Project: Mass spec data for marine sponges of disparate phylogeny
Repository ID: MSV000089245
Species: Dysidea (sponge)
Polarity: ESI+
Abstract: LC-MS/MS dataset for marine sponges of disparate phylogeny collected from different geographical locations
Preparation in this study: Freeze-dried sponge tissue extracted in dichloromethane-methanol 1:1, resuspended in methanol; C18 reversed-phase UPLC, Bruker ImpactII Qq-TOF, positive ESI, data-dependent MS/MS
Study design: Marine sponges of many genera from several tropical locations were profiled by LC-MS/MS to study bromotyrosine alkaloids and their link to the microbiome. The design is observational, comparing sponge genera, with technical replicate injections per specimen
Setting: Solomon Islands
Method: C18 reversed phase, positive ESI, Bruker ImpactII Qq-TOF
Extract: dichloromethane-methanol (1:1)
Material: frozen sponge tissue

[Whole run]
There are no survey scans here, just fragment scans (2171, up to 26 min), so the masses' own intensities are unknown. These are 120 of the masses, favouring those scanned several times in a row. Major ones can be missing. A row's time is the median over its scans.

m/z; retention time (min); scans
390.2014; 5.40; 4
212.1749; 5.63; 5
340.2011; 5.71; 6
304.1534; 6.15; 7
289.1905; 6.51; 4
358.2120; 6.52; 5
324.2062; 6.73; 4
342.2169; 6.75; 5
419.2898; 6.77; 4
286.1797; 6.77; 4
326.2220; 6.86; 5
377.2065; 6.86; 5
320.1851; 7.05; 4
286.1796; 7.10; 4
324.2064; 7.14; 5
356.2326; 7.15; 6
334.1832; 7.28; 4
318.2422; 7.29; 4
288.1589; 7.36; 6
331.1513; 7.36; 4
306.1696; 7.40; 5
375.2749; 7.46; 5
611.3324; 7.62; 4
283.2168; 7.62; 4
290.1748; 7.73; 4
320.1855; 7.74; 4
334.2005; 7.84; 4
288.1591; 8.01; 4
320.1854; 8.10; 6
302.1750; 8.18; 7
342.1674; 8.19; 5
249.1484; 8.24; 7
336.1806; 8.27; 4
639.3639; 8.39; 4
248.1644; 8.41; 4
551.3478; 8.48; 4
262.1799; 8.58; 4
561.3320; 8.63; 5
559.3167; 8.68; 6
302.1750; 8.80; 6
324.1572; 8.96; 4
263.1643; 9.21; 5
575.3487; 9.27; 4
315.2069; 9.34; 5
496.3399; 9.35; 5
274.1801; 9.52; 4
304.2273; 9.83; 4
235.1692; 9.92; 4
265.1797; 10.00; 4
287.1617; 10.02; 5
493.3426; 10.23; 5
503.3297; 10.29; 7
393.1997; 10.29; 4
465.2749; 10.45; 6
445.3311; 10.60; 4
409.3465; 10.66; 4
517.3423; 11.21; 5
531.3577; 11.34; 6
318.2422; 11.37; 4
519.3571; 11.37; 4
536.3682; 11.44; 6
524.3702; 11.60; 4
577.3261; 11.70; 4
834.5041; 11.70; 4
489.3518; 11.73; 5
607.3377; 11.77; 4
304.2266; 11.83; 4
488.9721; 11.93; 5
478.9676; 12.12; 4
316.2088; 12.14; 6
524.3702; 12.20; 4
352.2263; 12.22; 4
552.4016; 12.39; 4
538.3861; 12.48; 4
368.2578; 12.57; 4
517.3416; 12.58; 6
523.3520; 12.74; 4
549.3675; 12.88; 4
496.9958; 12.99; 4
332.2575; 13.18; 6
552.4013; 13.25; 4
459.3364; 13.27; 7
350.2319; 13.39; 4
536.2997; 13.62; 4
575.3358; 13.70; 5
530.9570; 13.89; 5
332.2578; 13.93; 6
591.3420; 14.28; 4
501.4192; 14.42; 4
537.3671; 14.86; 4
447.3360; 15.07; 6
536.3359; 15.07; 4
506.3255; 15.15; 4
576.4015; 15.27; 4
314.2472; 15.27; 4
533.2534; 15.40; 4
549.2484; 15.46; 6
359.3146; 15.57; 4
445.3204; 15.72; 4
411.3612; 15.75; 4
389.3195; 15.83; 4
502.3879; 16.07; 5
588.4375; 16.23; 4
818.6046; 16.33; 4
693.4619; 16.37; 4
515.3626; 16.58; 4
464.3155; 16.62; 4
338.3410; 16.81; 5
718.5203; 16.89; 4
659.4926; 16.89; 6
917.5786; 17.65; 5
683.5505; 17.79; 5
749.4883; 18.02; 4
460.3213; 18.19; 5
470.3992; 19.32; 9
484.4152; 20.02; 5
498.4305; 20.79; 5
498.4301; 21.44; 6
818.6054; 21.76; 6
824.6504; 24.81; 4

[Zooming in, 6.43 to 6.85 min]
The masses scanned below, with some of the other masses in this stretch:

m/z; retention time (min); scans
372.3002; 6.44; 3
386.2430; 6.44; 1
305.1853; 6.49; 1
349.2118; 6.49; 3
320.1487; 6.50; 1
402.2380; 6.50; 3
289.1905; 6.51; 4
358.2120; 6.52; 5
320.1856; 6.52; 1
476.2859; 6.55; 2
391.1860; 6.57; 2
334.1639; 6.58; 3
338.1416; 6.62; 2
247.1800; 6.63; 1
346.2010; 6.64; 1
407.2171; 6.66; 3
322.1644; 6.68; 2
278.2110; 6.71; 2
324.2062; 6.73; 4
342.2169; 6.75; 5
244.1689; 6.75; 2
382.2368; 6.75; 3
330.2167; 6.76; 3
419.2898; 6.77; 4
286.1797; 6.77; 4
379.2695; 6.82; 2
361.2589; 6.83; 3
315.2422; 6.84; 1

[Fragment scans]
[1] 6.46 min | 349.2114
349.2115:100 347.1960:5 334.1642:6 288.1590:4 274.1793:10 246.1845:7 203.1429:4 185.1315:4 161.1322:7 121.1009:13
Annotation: Formula only (level 4): C19H28N2O4, [M+H]+.
Annotated peaks: 349.2115 C19H29N2O4+ (precursor); 288.1590 C17H22NO3+ loss of C2H7NO; 274.1793 C17H24NO2+ loss of C2H5NO2; 246.1845 C16H24NO+; 203.1429 C14H19O+; 185.1315 C14H17+; 161.1322 C12H17+

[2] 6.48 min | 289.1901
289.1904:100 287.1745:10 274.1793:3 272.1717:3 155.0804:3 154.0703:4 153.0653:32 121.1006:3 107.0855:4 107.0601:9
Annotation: C17H25N2O2+; most likely C17H24N2O2 as [M+H]+. No structure assigned. (p = 0.81).
Chance of each structure for C17H24N2O2 [M+H]+: 35% CC1(C)C2CCC1(C)C(OC(=O)Cn1ccccc1=N)C2; 65% none of these
Annotated peaks: 289.1904 C17H25N2O2+ (precursor); 153.0653 C7H9N2O2+; 107.0855 C8H11+; 107.0601 C6H7N2+

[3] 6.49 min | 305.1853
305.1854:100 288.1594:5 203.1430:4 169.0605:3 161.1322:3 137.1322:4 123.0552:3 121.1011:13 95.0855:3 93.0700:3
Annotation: C17H25N2O3+; most likely C17H24N2O3 as [M+H]+. No structure assigned. (p = 0.84).
Annotated peaks: 305.1854 C17H25N2O3+ (precursor); 288.1594 C17H22NO3+ loss of NH3; 203.1430 C14H19O+; 169.0605 C7H9N2O3+; 161.1322 C12H17+; 137.1322 C10H17+; 123.0552 C6H7N2O+; 95.0855 C7H11+; 93.0700 C7H9+

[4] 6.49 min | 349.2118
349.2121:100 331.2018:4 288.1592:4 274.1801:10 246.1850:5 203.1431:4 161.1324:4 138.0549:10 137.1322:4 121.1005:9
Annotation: Ion C19H29N2O4+; neutral C19H28N2O4, RDBE 7; structure open.
Annotated peaks: 349.2121 C19H29N2O4+ (precursor); 331.2018 C19H27N2O3+ loss of H2O; 288.1592 C17H22NO3+ loss of C2H7NO; 274.1801 C17H24NO2+ loss of C2H5NO2; 246.1850 C16H24NO+; 203.1431 C14H19O+; 161.1324 C12H17+; 138.0549 C7H8NO2+; 137.1322 C10H17+

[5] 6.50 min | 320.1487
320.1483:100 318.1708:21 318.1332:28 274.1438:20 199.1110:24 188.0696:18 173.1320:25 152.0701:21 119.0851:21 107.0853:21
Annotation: C17H22NO5+; most likely C17H21NO5 as [M+H]+. No structure assigned. (p = 0.85).
Annotated peaks: 320.1483 C17H22NO5+ (precursor); 274.1438 C16H20NO3+ loss of CH2O2; 199.1110 C14H15O+; 188.0696 C11H10NO2+; 173.1320 C13H17+; 152.0701 C8H10NO2+; 119.0851 C9H11+; 107.0853 C8H11+

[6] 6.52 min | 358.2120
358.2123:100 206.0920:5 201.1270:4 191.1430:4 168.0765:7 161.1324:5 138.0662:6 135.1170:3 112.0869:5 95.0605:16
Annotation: C20H28N3O3+; most likely C20H27N3O3 as [M+H]+. No structure assigned. (p = 0.79).
Annotated peaks: 358.2123 C20H28N3O3+ (precursor); 206.0920 C10H12N3O2+; 201.1270 C14H17O+; 191.1430 C13H19O+; 168.0765 C7H10N3O2+; 161.1324 C12H17+; 138.0662 C6H8N3O+; 112.0869 C5H10N3+; 95.0605 C5H7N2+

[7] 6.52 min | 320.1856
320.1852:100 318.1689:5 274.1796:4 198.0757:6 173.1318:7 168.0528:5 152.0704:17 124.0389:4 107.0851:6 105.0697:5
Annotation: Mass differences fit CH2O2 to 274.1796. Formula candidates: C18H26NO4+ 0.87. Top candidate: [M+H]+ of C18H25NO4. Assuming C18H26NO4+: fragment formulas: 274.1796 C17H24NO2+, 198.0757 C9H12NO4+, 173.1318 C13H17+, 152.0704 C8H10NO2+, 124.0389 C6H6NO2+, 107.0851 C8H11+, 105.0697 C8H9+. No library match.

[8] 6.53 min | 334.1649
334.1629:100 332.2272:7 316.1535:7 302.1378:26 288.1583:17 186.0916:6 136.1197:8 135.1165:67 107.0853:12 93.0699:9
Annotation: Ion formula C18H24NO5+; adduct and structure open. (p = 0.99).
Annotated peaks: 334.1629 C18H24NO5+ (precursor); 316.1535 C18H22NO4+ loss of H2O; 302.1378 C17H20NO4+ loss of CH4O; 288.1583 C17H22NO3+ loss of CH2O2; 186.0916 C12H12NO+; 107.0853 C8H11+; 93.0699 C7H9+

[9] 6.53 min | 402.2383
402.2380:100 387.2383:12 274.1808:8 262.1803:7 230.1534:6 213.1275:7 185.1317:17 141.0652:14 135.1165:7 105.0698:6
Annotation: Low-mass fragments fit 141.0652 C6H9N2O2+, 105.0698 C8H9+. Formula: undetermined. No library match.

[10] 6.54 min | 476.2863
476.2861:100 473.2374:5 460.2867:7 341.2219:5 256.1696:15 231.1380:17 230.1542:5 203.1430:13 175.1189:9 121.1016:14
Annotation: Formula: undetermined. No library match.

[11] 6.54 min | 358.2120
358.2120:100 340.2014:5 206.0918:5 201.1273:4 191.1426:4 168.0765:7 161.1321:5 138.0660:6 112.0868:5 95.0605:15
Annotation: C20H28N3O3+; most likely C20H27N3O3 as [M+H]+. No structure assigned. (p = 0.79).
Annotated peaks: 358.2120 C20H28N3O3+ (precursor); 340.2014 C20H26N3O2+ loss of H2O; 206.0918 C10H12N3O2+; 201.1273 C14H17O+; 191.1426 C13H19O+; 168.0765 C7H10N3O2+; 161.1321 C12H17+; 138.0660 C6H8N3O+; 112.0868 C5H10N3+; 95.0605 C5H7N2+

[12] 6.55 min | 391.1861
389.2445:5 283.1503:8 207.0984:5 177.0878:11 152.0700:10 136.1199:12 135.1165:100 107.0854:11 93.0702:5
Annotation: Low-mass fragments fit 107.0854 C8H11+, 93.0702 C7H9+. Formula: undetermined. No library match.

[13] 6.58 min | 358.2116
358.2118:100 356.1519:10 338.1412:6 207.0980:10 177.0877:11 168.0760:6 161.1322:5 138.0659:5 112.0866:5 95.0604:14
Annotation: C20H28N3O3+; most likely C20H27N3O3 as [M+H]+. No structure assigned. (p = 0.77).
Annotated peaks: 358.2118 C20H28N3O3+ (precursor); 168.0760 C7H10N3O2+; 161.1322 C12H17+; 138.0659 C6H8N3O+; 112.0866 C5H10N3+; 95.0604 C5H7N2+

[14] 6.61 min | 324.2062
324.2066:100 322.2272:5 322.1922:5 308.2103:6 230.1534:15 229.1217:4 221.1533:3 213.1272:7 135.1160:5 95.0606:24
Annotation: Ion formula C20H26N3O+; adduct and structure open. (p = 0.98).
Annotated peaks: 324.2066 C20H26N3O+ (precursor); 230.1534 C15H20NO+ loss of C5H6N2; 229.1217 C13H15N3O+•; 213.1272 C15H17O+; 95.0606 C5H7N2+

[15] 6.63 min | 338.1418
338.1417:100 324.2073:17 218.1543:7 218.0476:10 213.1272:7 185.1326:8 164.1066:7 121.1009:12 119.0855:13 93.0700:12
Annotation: Low-mass fragments fit 119.0855 C9H11+, 93.0700 C7H9+. Formula: undetermined. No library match.

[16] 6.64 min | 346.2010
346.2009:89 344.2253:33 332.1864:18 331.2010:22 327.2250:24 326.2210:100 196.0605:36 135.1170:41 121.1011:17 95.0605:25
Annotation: Tentative composition C20H28NO4+.

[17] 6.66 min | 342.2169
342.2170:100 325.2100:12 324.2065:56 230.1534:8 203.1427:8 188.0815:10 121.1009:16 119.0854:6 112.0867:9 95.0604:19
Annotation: C20H28N3O2+; most likely C20H27N3O2 as [M+H]+. No structure assigned. (p = 0.81).
Annotated peaks: 342.2170 C20H28N3O2+ (precursor); 324.2065 C20H26N3O+ loss of H2O; 230.1534 C15H20NO+; 203.1427 C14H19O+; 188.0815 C10H10N3O+; 119.0854 C9H11+; 112.0867 C5H10N3+; 95.0604 C5H7N2+

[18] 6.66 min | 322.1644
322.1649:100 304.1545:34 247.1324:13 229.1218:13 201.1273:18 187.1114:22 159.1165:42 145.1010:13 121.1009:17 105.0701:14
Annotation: Ion formula C17H24NO5+; adduct and structure open. (p = 1.00).
Annotated peaks: 322.1649 C17H24NO5+ (precursor); 304.1545 C17H22NO4+ loss of H2O; 247.1324 C15H19O3+ loss of C2H5NO2; 229.1218 C15H17O2+ loss of C2H7NO3; 201.1273 C14H17O+; 187.1114 C13H15O+; 159.1165 C12H15+; 145.1010 C11H13+; 105.0701 C8H9+

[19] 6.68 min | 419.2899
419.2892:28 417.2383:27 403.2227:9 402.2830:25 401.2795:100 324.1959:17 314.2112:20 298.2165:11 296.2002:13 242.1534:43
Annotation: Ion formula C24H39N2O4+; adduct and structure open. (p = 0.94).
Annotated peaks: 419.2892 C24H39N2O4+ (precursor); 401.2795 C24H37N2O3+ loss of H2O; 324.1959 C21H26NO2+; 314.2112 C20H28NO2+; 298.2165 C20H28NO+; 242.1534 C16H20NO+

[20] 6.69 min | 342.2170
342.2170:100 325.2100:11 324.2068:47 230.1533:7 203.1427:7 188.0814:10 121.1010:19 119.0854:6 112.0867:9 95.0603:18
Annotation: C20H28N3O2+; most likely C20H27N3O2 as [M+H]+. No structure assigned. (p = 0.81).
Annotated peaks: 342.2170 C20H28N3O2+ (precursor); 324.2068 C20H26N3O+ loss of H2O; 230.1533 C15H20NO+; 203.1427 C14H19O+; 188.0814 C10H10N3O+; 119.0854 C9H11+; 112.0867 C5H10N3+; 95.0603 C5H7N2+

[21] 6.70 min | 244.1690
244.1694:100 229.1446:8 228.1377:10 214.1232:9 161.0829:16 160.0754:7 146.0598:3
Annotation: C16H22NO+; most likely C16H21NO as [M+H]+. No structure assigned. (p = 0.73).
Annotated peaks: 244.1694 C16H22NO+ (precursor); 228.1377 C15H18NO+ loss of CH4; 214.1232 C14H16NO+ loss of C2H6; 161.0829 C10H11NO+•; 160.0754 C10H10NO+ loss of C6H12; 146.0598 C9H8NO+ loss of C7H14

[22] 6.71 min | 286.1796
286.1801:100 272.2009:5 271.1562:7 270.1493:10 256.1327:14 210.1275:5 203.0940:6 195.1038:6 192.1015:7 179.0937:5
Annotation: Ion formula C18H24NO2+; adduct and structure open. (p = 0.94).
Annotated peaks: 286.1801 C18H24NO2+ (precursor); 271.1562 C17H21NO2+•; 270.1493 C17H20NO2+ loss of CH4; 256.1327 C16H18NO2+ loss of C2H6; 210.1275 C15H16N+ loss of C3H8O2; 203.0940 C12H13NO2+•; 195.1038 C14H13N+•; 192.1015 C11H14NO2+ loss of C7H10; 179.0937 C10H13NO2+•

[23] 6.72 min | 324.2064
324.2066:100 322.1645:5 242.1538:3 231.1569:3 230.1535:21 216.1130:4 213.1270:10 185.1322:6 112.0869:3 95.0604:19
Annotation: Elutes with scan 17, and the two masses fit one molecule, C20H27N3O2, as [M+H]+ there and [M+H-H2O]+ here. So this ion is probably C20H26N3O+.
Annotated peaks: 324.2066 C20H26N3O+ (precursor); 242.1538 C16H20NO+ loss of C4H6N2; 230.1535 C15H20NO+ loss of C5H6N2; 216.1130 C12H14N3O+; 213.1270 C15H17O+; 185.1322 C14H17+; 112.0869 C5H10N3+; 95.0604 C5H7N2+

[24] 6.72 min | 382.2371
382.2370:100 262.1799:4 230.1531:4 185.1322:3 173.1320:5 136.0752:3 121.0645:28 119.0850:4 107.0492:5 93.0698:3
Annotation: Ion formula C24H32NO3+; adduct and structure open. (p = 0.95).
Annotated peaks: 382.2370 C24H32NO3+ (precursor); 262.1799 C16H24NO2+; 230.1531 C15H20NO+; 185.1322 C14H17+; 173.1320 C13H17+; 136.0752 C8H10NO+; 121.0645 C8H9O+; 119.0850 C9H11+; 107.0492 C7H7O+; 93.0698 C7H9+

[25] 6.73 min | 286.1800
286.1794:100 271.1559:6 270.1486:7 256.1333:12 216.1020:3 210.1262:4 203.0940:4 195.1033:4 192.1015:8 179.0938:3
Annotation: Ion formula C18H24NO2+; adduct and structure open. (p = 0.94).
Annotated peaks: 286.1794 C18H24NO2+ (precursor); 271.1559 C17H21NO2+•; 270.1486 C17H20NO2+ loss of CH4; 256.1333 C16H18NO2+ loss of C2H6; 216.1020 C13H14NO2+ loss of C5H10; 203.0940 C12H13NO2+•; 195.1033 C14H13N+•; 192.1015 C11H14NO2+ loss of C7H10; 179.0938 C10H13NO2+•

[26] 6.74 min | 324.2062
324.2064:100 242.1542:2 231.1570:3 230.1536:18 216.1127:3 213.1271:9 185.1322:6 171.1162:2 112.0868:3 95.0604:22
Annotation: Appears at about the same time as scan 17, and together they fit one molecule, C20H27N3O2, as [M+H]+ there and [M+H-H2O]+ here. The ion is then C20H26N3O+.
Annotated peaks: 242.1542 C16H20NO+ loss of C4H6N2; 230.1536 C15H20NO+ loss of C5H6N2; 216.1127 C12H14N3O+; 213.1271 C15H17O+; 185.1322 C14H17+; 171.1162 C13H15+; 112.0868 C5H10N3+; 95.0604 C5H7N2+

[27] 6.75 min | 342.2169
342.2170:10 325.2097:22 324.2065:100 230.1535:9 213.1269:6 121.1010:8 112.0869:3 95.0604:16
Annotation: C20H28N3O2+; most likely C20H27N3O2 as [M+H]+. No structure assigned. (p = 0.82).
Annotated peaks: 342.2170 C20H28N3O2+ (precursor); 324.2065 C20H26N3O+ loss of H2O; 230.1535 C15H20NO+; 213.1269 C15H17O+; 95.0604 C5H7N2+

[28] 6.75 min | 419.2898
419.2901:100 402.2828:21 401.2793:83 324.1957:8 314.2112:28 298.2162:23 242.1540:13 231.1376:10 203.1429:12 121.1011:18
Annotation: Ion formula C24H39N2O4+; adduct and structure open. (p = 0.94).
Annotated peaks: 419.2901 C24H39N2O4+ (precursor); 401.2793 C24H37N2O3+ loss of H2O; 324.1957 C21H26NO2+; 314.2112 C20H28NO2+; 298.2162 C20H28NO+; 242.1540 C16H20NO+; 231.1376 C15H19O2+; 203.1429 C14H19O+

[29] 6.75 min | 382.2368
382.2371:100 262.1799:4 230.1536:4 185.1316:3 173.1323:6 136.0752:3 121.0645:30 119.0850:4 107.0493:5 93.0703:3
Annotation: Ion formula C24H32NO3+; adduct and structure open. (p = 0.95).
Annotated peaks: 382.2371 C24H32NO3+ (precursor); 262.1799 C16H24NO2+; 230.1536 C15H20NO+; 185.1316 C14H17+; 173.1323 C13H17+; 136.0752 C8H10NO+; 121.0645 C8H9O+; 119.0850 C9H11+; 107.0493 C7H7O+; 93.0703 C7H9+

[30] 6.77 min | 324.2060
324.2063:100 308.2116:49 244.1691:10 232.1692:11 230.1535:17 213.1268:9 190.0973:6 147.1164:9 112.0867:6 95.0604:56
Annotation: Comes out with scan 17, and the two masses fit one molecule, C20H27N3O2, as [M+H]+ there and [M+H-H2O]+ here. That would make the ion C20H26N3O+.
Annotated peaks: 324.2063 C20H26N3O+ (precursor); 244.1691 C16H22NO+ loss of C4H4N2; 232.1692 C15H22NO+ loss of C5H4N2; 230.1535 C15H20NO+ loss of C5H6N2; 213.1268 C15H17O+; 190.0973 C10H12N3O+; 147.1164 C11H15+; 112.0867 C5H10N3+; 95.0604 C5H7N2+

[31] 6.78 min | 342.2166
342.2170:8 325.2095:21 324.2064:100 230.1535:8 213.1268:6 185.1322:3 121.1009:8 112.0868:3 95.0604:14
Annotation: C20H28N3O2+; most likely C20H27N3O2 as [M+H]+. No structure assigned. (p = 0.82).
Annotated peaks: 342.2170 C20H28N3O2+ (precursor); 324.2064 C20H26N3O+ loss of H2O; 230.1535 C15H20NO+; 213.1268 C15H17O+; 95.0604 C5H7N2+

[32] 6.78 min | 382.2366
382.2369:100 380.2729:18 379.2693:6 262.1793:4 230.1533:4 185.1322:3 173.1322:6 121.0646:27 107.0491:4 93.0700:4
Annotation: Ion formula C24H32NO3+; adduct and structure open. (p = 0.99).
Annotated peaks: 382.2369 C24H32NO3+ (precursor); 262.1793 C16H24NO2+; 230.1533 C15H20NO+; 185.1322 C14H17+; 173.1322 C13H17+; 121.0646 C8H9O+; 107.0491 C7H7O+; 93.0700 C7H9+

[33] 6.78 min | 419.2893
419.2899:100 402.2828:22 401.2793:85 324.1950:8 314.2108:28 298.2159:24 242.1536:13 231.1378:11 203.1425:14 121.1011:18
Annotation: Ion formula C24H39N2O4+; adduct and structure open. (p = 0.94).
Annotated peaks: 419.2899 C24H39N2O4+ (precursor); 401.2793 C24H37N2O3+ loss of H2O; 324.1950 C21H26NO2+; 314.2108 C20H28NO2+; 298.2159 C20H28NO+; 242.1536 C16H20NO+; 231.1378 C15H19O2+; 203.1425 C14H19O+

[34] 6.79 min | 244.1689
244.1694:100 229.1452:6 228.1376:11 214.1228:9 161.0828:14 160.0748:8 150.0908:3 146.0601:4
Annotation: Ion formula C16H22NO+; adduct and structure open. (p = 0.99).
Annotated peaks: 244.1694 C16H22NO+ (precursor); 229.1452 C15H19NO+•; 228.1376 C15H18NO+ loss of CH4; 214.1228 C14H16NO+ loss of C2H6; 161.0828 C10H11NO+•; 160.0748 C10H10NO+ loss of C6H12; 150.0908 C9H12NO+ loss of C7H10; 146.0601 C9H8NO+ loss of C7H14

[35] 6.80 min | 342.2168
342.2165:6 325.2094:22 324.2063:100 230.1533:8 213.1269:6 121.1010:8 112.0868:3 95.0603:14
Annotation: C20H28N3O2+; most likely C20H27N3O2 as [M+H]+. No structure assigned. (p = 0.82).
Annotated peaks: 342.2165 C20H28N3O2+ (precursor); 324.2063 C20H26N3O+ loss of H2O; 230.1533 C15H20NO+; 213.1269 C15H17O+; 95.0603 C5H7N2+

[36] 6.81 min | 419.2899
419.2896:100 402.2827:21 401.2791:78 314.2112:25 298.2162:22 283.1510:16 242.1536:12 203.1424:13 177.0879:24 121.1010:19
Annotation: Ion formula C24H39N2O4+; adduct and structure open. (p = 0.94).
Annotated peaks: 419.2896 C24H39N2O4+ (precursor); 401.2791 C24H37N2O3+ loss of H2O; 314.2112 C20H28NO2+; 298.2162 C20H28NO+; 242.1536 C16H20NO+; 203.1424 C14H19O+; 177.0879 C6H13N2O4+

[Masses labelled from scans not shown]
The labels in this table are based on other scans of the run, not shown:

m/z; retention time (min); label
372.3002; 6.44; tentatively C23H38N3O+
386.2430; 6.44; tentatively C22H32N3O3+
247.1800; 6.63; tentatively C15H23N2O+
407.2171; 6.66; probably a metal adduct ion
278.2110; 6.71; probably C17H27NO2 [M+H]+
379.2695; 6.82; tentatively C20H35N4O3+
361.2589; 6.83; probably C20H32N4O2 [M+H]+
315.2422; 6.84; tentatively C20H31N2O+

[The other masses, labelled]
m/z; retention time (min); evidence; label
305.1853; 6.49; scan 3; probably C17H24N2O3 [M+H]+
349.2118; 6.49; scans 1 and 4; probably C19H28N2O4 [M+H]+
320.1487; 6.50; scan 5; probably C17H21NO5 [M+H]+
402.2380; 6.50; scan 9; unknown
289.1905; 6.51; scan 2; probably C17H24N2O2 [M+H]+
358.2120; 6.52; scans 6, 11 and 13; probably C20H27N3O3 [M+H]+
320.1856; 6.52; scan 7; unknown
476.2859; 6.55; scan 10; unknown
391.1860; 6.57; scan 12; unknown
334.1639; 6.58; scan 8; C18H24NO5+
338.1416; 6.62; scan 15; unknown
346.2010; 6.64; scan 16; tentatively C20H28NO4+
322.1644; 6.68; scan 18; C17H24NO5+
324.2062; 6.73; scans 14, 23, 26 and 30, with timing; probably [M+H-H2O]+ of the molecule that gives 342.2169 (C20H27N3O2)
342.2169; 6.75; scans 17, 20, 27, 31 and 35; probably C20H27N3O2 [M+H]+
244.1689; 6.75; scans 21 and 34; probably C16H21NO [M+H]+
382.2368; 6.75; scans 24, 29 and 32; C24H32NO3+
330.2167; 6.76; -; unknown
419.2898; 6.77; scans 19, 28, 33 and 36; C24H39N2O4+
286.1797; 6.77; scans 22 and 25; C18H24NO2+

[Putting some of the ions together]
- At 6.75 min, 2 masses probably come from one molecule, C20H27N3O2: 342.2169 [M+H]+ and 324.2062 [M+H-H2O]+.